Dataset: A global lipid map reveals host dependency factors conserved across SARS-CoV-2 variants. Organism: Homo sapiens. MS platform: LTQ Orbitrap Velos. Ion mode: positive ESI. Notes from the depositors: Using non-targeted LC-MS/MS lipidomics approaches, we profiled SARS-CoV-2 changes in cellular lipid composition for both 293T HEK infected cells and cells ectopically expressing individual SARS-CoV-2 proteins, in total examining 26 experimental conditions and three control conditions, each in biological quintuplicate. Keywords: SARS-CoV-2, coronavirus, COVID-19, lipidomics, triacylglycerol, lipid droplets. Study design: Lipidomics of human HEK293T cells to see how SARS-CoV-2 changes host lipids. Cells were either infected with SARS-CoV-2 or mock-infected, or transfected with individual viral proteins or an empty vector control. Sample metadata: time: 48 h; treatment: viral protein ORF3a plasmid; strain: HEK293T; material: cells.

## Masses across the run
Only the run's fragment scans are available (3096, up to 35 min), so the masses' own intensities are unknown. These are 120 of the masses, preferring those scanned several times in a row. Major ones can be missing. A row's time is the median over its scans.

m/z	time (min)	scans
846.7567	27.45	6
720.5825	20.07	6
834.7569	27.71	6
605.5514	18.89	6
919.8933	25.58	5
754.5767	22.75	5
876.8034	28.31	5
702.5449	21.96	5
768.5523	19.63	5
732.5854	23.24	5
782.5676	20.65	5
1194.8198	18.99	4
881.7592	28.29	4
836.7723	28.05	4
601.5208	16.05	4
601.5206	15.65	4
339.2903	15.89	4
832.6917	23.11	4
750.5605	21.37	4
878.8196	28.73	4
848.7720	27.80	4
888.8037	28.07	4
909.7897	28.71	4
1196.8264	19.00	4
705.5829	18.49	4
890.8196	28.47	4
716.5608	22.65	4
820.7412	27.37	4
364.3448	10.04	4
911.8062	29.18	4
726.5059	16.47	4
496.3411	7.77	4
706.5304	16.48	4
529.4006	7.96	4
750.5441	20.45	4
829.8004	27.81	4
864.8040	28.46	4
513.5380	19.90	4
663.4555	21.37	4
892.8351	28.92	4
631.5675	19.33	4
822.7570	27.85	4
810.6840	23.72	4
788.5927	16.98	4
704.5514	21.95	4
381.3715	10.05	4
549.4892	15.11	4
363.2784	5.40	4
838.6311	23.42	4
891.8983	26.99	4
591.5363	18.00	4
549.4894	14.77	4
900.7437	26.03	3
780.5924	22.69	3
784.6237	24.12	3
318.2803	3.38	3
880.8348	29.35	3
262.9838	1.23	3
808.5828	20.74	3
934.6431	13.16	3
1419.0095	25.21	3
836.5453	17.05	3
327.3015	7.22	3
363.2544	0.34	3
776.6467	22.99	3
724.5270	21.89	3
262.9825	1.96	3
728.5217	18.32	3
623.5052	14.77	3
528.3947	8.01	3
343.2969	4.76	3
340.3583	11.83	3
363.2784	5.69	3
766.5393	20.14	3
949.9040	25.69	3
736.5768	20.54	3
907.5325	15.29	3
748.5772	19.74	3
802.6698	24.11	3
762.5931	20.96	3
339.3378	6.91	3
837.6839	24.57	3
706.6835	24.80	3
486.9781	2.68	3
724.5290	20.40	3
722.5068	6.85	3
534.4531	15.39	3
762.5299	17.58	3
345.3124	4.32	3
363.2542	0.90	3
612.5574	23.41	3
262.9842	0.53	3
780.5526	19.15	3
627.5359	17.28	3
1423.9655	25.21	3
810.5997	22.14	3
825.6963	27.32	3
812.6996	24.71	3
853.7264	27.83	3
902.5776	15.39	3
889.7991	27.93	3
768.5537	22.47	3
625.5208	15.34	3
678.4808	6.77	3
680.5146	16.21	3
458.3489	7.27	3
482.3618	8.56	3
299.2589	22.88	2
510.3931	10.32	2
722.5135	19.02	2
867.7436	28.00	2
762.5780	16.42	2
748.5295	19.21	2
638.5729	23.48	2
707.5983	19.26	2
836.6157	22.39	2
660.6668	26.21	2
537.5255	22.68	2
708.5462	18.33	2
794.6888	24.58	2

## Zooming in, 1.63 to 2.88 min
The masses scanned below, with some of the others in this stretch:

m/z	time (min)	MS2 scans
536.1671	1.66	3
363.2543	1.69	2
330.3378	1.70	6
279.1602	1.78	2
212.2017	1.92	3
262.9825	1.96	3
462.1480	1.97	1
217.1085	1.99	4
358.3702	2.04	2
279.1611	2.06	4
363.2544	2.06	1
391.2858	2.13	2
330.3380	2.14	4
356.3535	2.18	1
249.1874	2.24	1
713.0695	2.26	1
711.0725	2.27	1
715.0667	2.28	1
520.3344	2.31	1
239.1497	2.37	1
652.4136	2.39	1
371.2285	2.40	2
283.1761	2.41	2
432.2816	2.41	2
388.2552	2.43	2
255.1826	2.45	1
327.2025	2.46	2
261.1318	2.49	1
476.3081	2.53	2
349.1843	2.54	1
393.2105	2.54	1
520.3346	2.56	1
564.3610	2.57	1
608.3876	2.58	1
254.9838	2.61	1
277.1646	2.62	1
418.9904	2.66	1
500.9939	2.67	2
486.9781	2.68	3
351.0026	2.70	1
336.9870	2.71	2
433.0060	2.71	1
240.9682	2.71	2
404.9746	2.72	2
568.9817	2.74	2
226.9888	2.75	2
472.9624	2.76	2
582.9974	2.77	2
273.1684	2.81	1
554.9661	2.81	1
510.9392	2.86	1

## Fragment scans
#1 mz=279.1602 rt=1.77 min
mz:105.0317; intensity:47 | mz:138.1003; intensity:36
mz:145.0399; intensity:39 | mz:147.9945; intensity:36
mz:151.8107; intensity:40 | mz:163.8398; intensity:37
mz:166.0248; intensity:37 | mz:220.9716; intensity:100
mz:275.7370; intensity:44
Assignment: Tentative composition C16H23O4+. This scan alone may not settle the call.

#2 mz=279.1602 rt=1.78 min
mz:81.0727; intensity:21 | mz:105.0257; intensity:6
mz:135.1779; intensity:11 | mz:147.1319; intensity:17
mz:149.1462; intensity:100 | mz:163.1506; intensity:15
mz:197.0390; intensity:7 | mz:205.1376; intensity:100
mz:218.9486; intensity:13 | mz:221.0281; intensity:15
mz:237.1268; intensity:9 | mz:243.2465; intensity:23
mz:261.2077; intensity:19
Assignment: Tentative composition C16H23O4+. This scan alone may not settle the call. Much of the strong signal is not assigned to this ion.

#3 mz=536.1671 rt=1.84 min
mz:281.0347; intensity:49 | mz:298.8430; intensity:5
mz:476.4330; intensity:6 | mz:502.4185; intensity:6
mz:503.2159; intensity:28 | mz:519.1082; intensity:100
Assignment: Likely siloxane background ion. This scan alone may not settle the call.

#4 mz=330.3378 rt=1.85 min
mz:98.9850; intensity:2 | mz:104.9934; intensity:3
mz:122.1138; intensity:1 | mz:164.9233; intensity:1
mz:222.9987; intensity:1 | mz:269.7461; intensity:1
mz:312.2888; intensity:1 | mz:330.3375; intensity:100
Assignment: Tentative composition C20H44NO2+.

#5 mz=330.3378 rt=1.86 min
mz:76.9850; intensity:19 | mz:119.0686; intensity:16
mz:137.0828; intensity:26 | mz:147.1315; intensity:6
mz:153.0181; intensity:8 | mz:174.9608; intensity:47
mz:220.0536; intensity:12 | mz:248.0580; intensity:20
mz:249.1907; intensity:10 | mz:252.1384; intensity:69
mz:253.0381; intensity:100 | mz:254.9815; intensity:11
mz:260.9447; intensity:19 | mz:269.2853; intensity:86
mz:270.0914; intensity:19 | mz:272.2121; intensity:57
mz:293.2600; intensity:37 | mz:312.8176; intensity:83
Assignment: Tentative composition C20H44NO2+. Much of the strong signal is not assigned to this ion.

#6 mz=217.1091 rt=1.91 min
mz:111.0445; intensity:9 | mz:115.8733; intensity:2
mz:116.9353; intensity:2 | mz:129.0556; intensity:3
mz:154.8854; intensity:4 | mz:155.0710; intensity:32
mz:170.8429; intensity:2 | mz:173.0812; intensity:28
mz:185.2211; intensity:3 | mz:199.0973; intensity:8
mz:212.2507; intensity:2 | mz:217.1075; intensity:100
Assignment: By mass alone: 173.0812 C8H13O4+, 155.0710 C8H11O3+, 111.0445 C6H7O2+.

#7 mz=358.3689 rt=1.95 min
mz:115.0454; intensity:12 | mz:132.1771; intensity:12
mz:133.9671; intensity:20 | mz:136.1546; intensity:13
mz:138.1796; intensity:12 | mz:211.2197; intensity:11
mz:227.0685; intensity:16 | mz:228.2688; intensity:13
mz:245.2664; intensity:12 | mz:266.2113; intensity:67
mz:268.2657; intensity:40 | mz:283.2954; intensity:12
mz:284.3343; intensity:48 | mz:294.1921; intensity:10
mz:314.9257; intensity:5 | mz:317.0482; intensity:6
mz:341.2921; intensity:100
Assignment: Tentative composition C22H48NO2+. Much of the strong signal is not assigned to this ion.

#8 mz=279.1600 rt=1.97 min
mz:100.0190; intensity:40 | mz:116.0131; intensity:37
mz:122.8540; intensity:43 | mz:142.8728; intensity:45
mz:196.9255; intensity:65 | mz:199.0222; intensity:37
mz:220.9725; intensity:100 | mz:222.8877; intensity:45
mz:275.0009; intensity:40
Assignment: Tentative composition C16H23O4+. This scan alone may not settle the call.

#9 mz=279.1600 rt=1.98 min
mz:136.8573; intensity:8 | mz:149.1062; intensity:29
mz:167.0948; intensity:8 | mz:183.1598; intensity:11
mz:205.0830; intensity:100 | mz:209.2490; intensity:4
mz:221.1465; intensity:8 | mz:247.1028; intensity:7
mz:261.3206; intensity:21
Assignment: Tentative composition C16H23O4+. This scan alone may not settle the call. Much of the strong signal is not assigned to this ion.

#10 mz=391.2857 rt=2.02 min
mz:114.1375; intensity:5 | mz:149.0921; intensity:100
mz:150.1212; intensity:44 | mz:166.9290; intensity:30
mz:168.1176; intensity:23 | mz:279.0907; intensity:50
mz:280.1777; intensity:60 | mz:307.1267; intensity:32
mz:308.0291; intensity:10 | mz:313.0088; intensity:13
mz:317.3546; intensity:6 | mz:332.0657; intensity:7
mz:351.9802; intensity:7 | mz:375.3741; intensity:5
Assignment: Tentative composition C24H39O4+. This scan alone may not settle the call. Much of the strong signal is not assigned to this ion.

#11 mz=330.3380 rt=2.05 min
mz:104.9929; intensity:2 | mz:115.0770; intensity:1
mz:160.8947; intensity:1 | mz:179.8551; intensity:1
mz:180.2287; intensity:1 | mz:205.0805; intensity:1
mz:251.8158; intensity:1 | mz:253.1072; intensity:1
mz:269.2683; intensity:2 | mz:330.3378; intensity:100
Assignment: Tentative composition C20H44NO2+. This scan alone may not settle the call.

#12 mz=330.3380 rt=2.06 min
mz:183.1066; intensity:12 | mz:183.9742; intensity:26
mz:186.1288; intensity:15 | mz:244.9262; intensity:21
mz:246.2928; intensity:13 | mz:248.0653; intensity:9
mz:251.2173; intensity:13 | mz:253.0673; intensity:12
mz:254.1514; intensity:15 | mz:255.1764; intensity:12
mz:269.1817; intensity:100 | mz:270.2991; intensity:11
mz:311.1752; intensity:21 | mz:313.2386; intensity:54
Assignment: The ion is C20H44NO2+. This scan alone may not settle the call. Much of the strong signal is not assigned to this ion.

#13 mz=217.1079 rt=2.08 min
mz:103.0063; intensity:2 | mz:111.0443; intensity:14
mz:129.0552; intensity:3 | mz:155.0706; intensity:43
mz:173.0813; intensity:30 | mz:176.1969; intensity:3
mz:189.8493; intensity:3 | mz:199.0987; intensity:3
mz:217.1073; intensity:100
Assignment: Formula candidates: C10H17O5+ 0.87. Top candidate: [M+H]+ of C10H16O5. Assuming C10H17O5+: assigned product ions: 173.0813 C8H13O4+, 155.0706 C8H11O3+, 129.0552 C6H9O3+, 111.0443 C6H7O2+.

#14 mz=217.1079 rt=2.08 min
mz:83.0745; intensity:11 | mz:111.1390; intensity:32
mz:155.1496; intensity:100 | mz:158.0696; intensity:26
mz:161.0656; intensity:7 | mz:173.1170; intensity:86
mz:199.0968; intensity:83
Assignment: Losses from the precursor: H2O to 199.0968, CO2 to 173.1170.

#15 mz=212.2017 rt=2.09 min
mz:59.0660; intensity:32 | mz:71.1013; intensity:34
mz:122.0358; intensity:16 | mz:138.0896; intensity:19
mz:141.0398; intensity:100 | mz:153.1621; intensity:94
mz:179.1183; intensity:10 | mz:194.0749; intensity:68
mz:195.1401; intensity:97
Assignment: Tentative composition C13H26NO+. This scan alone may not settle the call. Much of the strong signal is not assigned to this ion.

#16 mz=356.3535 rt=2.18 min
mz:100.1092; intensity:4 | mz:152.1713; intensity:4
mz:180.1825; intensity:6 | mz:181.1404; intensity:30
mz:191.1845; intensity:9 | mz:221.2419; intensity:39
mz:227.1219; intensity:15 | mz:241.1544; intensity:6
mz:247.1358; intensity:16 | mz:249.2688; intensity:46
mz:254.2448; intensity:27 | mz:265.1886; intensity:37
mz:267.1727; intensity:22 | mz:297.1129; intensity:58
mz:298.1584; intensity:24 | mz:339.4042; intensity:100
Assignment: Tentative composition C22H46NO2+. Much of the strong signal is not assigned to this ion.

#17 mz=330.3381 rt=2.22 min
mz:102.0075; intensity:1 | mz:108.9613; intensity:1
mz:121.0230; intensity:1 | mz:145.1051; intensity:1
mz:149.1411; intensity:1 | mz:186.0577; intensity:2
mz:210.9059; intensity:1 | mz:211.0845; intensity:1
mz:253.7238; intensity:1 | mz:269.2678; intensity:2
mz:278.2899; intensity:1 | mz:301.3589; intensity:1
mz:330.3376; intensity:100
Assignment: The ion is C20H44NO2+. This scan alone may not settle the call.

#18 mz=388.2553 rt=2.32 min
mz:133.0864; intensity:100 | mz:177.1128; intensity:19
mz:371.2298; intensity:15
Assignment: [M+NH4]+ of C16H34O9, probably Octaethylene glycol, OCCOCCOCCOCCOCCOCCOCCOCCO. Class: Organooxygen compounds.
Peaks: 133.0864 C6H13O3+ (piece *CCOCCOCCO) | 177.1128 C8H17O4+ (piece *CCOCCOCCOCCO) | 371.2298 C16H35O9+
Chance of each structure for C16H34O9 [M+NH4]+: 0.89 Octaethylene glycol, OCCOCCOCCOCCOCCOCCOCCOCCO | 0.11 not listed

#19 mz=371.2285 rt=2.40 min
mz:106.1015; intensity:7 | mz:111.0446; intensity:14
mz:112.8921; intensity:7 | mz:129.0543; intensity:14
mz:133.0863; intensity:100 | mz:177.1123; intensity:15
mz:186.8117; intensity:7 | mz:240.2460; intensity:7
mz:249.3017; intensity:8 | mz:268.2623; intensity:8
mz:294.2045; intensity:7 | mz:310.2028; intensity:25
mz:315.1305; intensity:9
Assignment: Appears at about the same time as scan 18, and the two masses fit one molecule, C16H34O9, as [M+NH4]+ there and [M+H]+ here. That would make the ion C16H35O9+.
Peaks: 111.0446 C6H7O2+ | 129.0543 C6H9O3+ | 133.0863 C6H13O3+ | 177.1123 C8H17O4+

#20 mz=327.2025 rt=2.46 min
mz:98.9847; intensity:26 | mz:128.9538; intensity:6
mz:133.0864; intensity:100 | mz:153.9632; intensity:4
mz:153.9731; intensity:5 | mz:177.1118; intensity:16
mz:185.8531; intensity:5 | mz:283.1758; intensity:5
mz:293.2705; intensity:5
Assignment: Tentatively heptaethylene glycol, OCCOCCOCCOCCOCCOCCOCCO (C14H30O8, [M+H]+). This scan alone may not settle the call.
Peaks: 133.0864 C6H13O3+ | 177.1118 C8H17O4+ | 283.1758 C12H27O7+
Chance of each structure for C14H30O8 [M+H]+: 0.53 heptaethylene glycol, OCCOCCOCCOCCOCCOCCOCCO | 0.47 not listed

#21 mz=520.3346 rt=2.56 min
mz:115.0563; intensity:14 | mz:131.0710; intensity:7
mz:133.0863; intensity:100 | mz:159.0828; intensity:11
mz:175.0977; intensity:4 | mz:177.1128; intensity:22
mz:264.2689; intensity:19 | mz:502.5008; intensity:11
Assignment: [M+NH4]+ of C22H46O12, probably undecaethylene glycol, OCCOCCOCCOCCOCCOCCOCCOCCOCCOCCOCCO. Class: Organooxygen compounds.
Peaks: 131.0710 C6H11O3+ | 133.0863 C6H13O3+ (piece *CCOCCOCCO) | 175.0977 C8H15O4+ | 177.1128 C8H17O4+ (piece *CCOCCOCCOCCO) | 264.2689 C18H34N+
Chance of each structure for C22H46O12 [M+NH4]+: 0.79 undecaethylene glycol, OCCOCCOCCOCCOCCOCCOCCOCCOCCOCCOCCO | 0.21 not listed

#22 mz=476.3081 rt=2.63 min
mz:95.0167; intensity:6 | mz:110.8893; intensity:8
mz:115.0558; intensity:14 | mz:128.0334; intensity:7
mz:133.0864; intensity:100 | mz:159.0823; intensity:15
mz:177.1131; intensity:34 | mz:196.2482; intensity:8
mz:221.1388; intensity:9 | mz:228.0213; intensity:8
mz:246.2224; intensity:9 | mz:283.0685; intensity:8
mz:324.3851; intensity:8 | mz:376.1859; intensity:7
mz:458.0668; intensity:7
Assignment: [M+NH4]+ of C20H42O11, probably decaethylene glycol, OCCOCCOCCOCCOCCOCCOCCOCCOCCOCCO.
Peaks: 133.0864 C6H13O3+ (piece *CCOCCOCCO) | 177.1131 C8H17O4+ (piece *CCOCCOCCOCCO) | 221.1388 C10H21O5+ (piece *CCOCCOCCOCCOCCO) | 246.2224 C17H28N+
Chance of each structure for C20H42O11 [M+NH4]+: 0.87 decaethylene glycol, OCCOCCOCCOCCOCCOCCOCCOCCOCCOCCO | 0.13 not listed

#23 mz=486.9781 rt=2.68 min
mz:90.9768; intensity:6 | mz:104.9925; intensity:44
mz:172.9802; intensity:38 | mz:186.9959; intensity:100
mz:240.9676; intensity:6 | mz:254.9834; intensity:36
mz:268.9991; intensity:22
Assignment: Probably not a sample metabolite as such: salt cluster ion, C10H12O10F3Na6+.

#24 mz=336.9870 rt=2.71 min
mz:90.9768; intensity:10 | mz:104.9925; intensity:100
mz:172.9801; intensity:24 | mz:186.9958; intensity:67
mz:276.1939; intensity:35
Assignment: Likely inorganic or metal-containing ion. This scan alone may not settle the call.

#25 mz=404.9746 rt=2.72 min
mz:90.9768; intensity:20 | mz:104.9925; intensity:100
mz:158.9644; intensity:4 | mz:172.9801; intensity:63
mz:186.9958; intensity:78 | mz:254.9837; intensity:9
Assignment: Probably not a sample metabolite as such: salt cluster ion, C8H9O8F3Na5+.

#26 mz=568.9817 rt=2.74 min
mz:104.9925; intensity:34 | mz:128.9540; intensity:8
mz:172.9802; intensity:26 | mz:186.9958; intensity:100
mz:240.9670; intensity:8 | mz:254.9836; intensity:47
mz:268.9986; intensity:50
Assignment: Probably not a sample metabolite as such: salt cluster ion, C12H15O12F3Na7+.

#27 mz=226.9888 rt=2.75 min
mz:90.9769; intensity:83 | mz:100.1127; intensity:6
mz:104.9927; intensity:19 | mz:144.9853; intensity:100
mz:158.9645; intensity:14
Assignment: Likely inorganic or metal-containing ion.

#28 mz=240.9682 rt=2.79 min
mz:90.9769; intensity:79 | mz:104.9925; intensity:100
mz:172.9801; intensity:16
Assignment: Probably not a sample metabolite as such: salt cluster ion, C4H5O6Na4+.

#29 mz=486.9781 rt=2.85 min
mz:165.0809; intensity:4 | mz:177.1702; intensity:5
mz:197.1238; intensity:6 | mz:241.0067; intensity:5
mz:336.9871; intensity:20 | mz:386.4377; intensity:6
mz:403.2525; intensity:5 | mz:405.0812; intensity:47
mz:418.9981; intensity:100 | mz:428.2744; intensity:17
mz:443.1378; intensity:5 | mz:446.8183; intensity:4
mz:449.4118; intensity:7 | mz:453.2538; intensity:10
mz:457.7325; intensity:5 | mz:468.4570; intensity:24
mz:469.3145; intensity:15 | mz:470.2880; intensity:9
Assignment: Probably not a sample metabolite as such: salt cluster ion, C10H12O10F3Na6+. This scan alone may not settle the call.

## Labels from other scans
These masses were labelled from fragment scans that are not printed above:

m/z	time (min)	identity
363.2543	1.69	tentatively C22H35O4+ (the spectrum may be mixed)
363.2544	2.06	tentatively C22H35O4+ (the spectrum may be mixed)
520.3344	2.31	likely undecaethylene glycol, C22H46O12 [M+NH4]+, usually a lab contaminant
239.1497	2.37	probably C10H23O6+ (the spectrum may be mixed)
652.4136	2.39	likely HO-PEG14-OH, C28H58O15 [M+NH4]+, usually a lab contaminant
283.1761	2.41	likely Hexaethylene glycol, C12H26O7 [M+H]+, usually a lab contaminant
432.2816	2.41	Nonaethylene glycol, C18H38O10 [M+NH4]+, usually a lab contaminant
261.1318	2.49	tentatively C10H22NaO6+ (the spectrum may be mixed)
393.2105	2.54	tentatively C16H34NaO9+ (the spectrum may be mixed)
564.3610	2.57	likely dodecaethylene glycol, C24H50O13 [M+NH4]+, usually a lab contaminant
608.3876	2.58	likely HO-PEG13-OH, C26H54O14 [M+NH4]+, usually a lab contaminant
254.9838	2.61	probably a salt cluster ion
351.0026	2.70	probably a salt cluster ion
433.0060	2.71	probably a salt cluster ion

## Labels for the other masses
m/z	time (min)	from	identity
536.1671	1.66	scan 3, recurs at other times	probably a siloxane background ion (perhaps background, or a peak's tail)
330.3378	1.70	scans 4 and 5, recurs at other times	tentatively C20H44NO2+ (perhaps background, or a peak's tail)
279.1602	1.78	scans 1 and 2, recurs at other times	tentatively C16H23O4+ (perhaps background, or a peak's tail)
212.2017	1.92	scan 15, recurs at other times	tentatively C13H26NO+ (the spectrum may be mixed) (perhaps background, or a peak's tail)
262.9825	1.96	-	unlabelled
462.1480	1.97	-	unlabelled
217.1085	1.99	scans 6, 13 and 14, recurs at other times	unlabelled (perhaps background, or a peak's tail)
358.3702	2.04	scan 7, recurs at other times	tentatively C22H48NO2+ (the spectrum may be mixed) (perhaps background, or a peak's tail)
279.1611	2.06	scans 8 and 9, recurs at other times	tentatively C16H23O4+ (perhaps background, or a peak's tail)
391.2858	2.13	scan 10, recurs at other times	tentatively C24H39O4+ (the spectrum may be mixed) (perhaps background, or a peak's tail)
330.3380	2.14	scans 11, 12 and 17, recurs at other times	tentatively C20H44NO2+ (perhaps background, or a peak's tail)
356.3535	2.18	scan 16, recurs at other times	tentatively C22H46NO2+ (the spectrum may be mixed) (perhaps background, or a peak's tail)
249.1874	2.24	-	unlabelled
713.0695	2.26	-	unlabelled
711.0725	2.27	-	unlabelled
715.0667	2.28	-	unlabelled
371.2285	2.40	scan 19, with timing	probably [M+H]+ of the molecule that gives 388.2552 (likely Octaethylene glycol), usually a lab contaminant
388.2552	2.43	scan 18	likely Octaethylene glycol, C16H34O9 [M+NH4]+, usually a lab contaminant
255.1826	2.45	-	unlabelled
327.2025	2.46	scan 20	tentatively heptaethylene glycol, C14H30O8 [M+H]+, usually a lab contaminant
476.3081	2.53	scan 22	likely decaethylene glycol, C20H42O11 [M+NH4]+, usually a lab contaminant
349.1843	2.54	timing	probably [M+Na]+ of the molecule that gives 327.2025 (tentatively heptaethylene glycol), usually a lab contaminant
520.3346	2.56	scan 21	likely undecaethylene glycol, C22H46O12 [M+NH4]+, usually a lab contaminant
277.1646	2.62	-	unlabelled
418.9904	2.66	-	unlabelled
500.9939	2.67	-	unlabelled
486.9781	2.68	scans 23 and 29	probably a salt cluster ion
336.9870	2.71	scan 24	probably an inorganic or metal-containing ion
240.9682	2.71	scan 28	probably a salt cluster ion
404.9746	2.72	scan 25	probably a salt cluster ion
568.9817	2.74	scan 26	probably a salt cluster ion
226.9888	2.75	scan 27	probably an inorganic or metal-containing ion
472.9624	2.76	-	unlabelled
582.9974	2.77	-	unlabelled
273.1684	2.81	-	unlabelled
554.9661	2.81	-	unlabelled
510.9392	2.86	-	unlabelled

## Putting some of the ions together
- At 2.43 min, 2 masses probably come from one molecule, likely Octaethylene glycol (C16H34O9), usually a lab contaminant: 388.2552 [M+NH4]+ and 371.2285 [M+H]+.
- At 2.46 min, 2 masses probably come from one molecule, tentatively heptaethylene glycol (C14H30O8), usually a lab contaminant: 327.2025 [M+H]+ and 349.1843 [M+Na]+.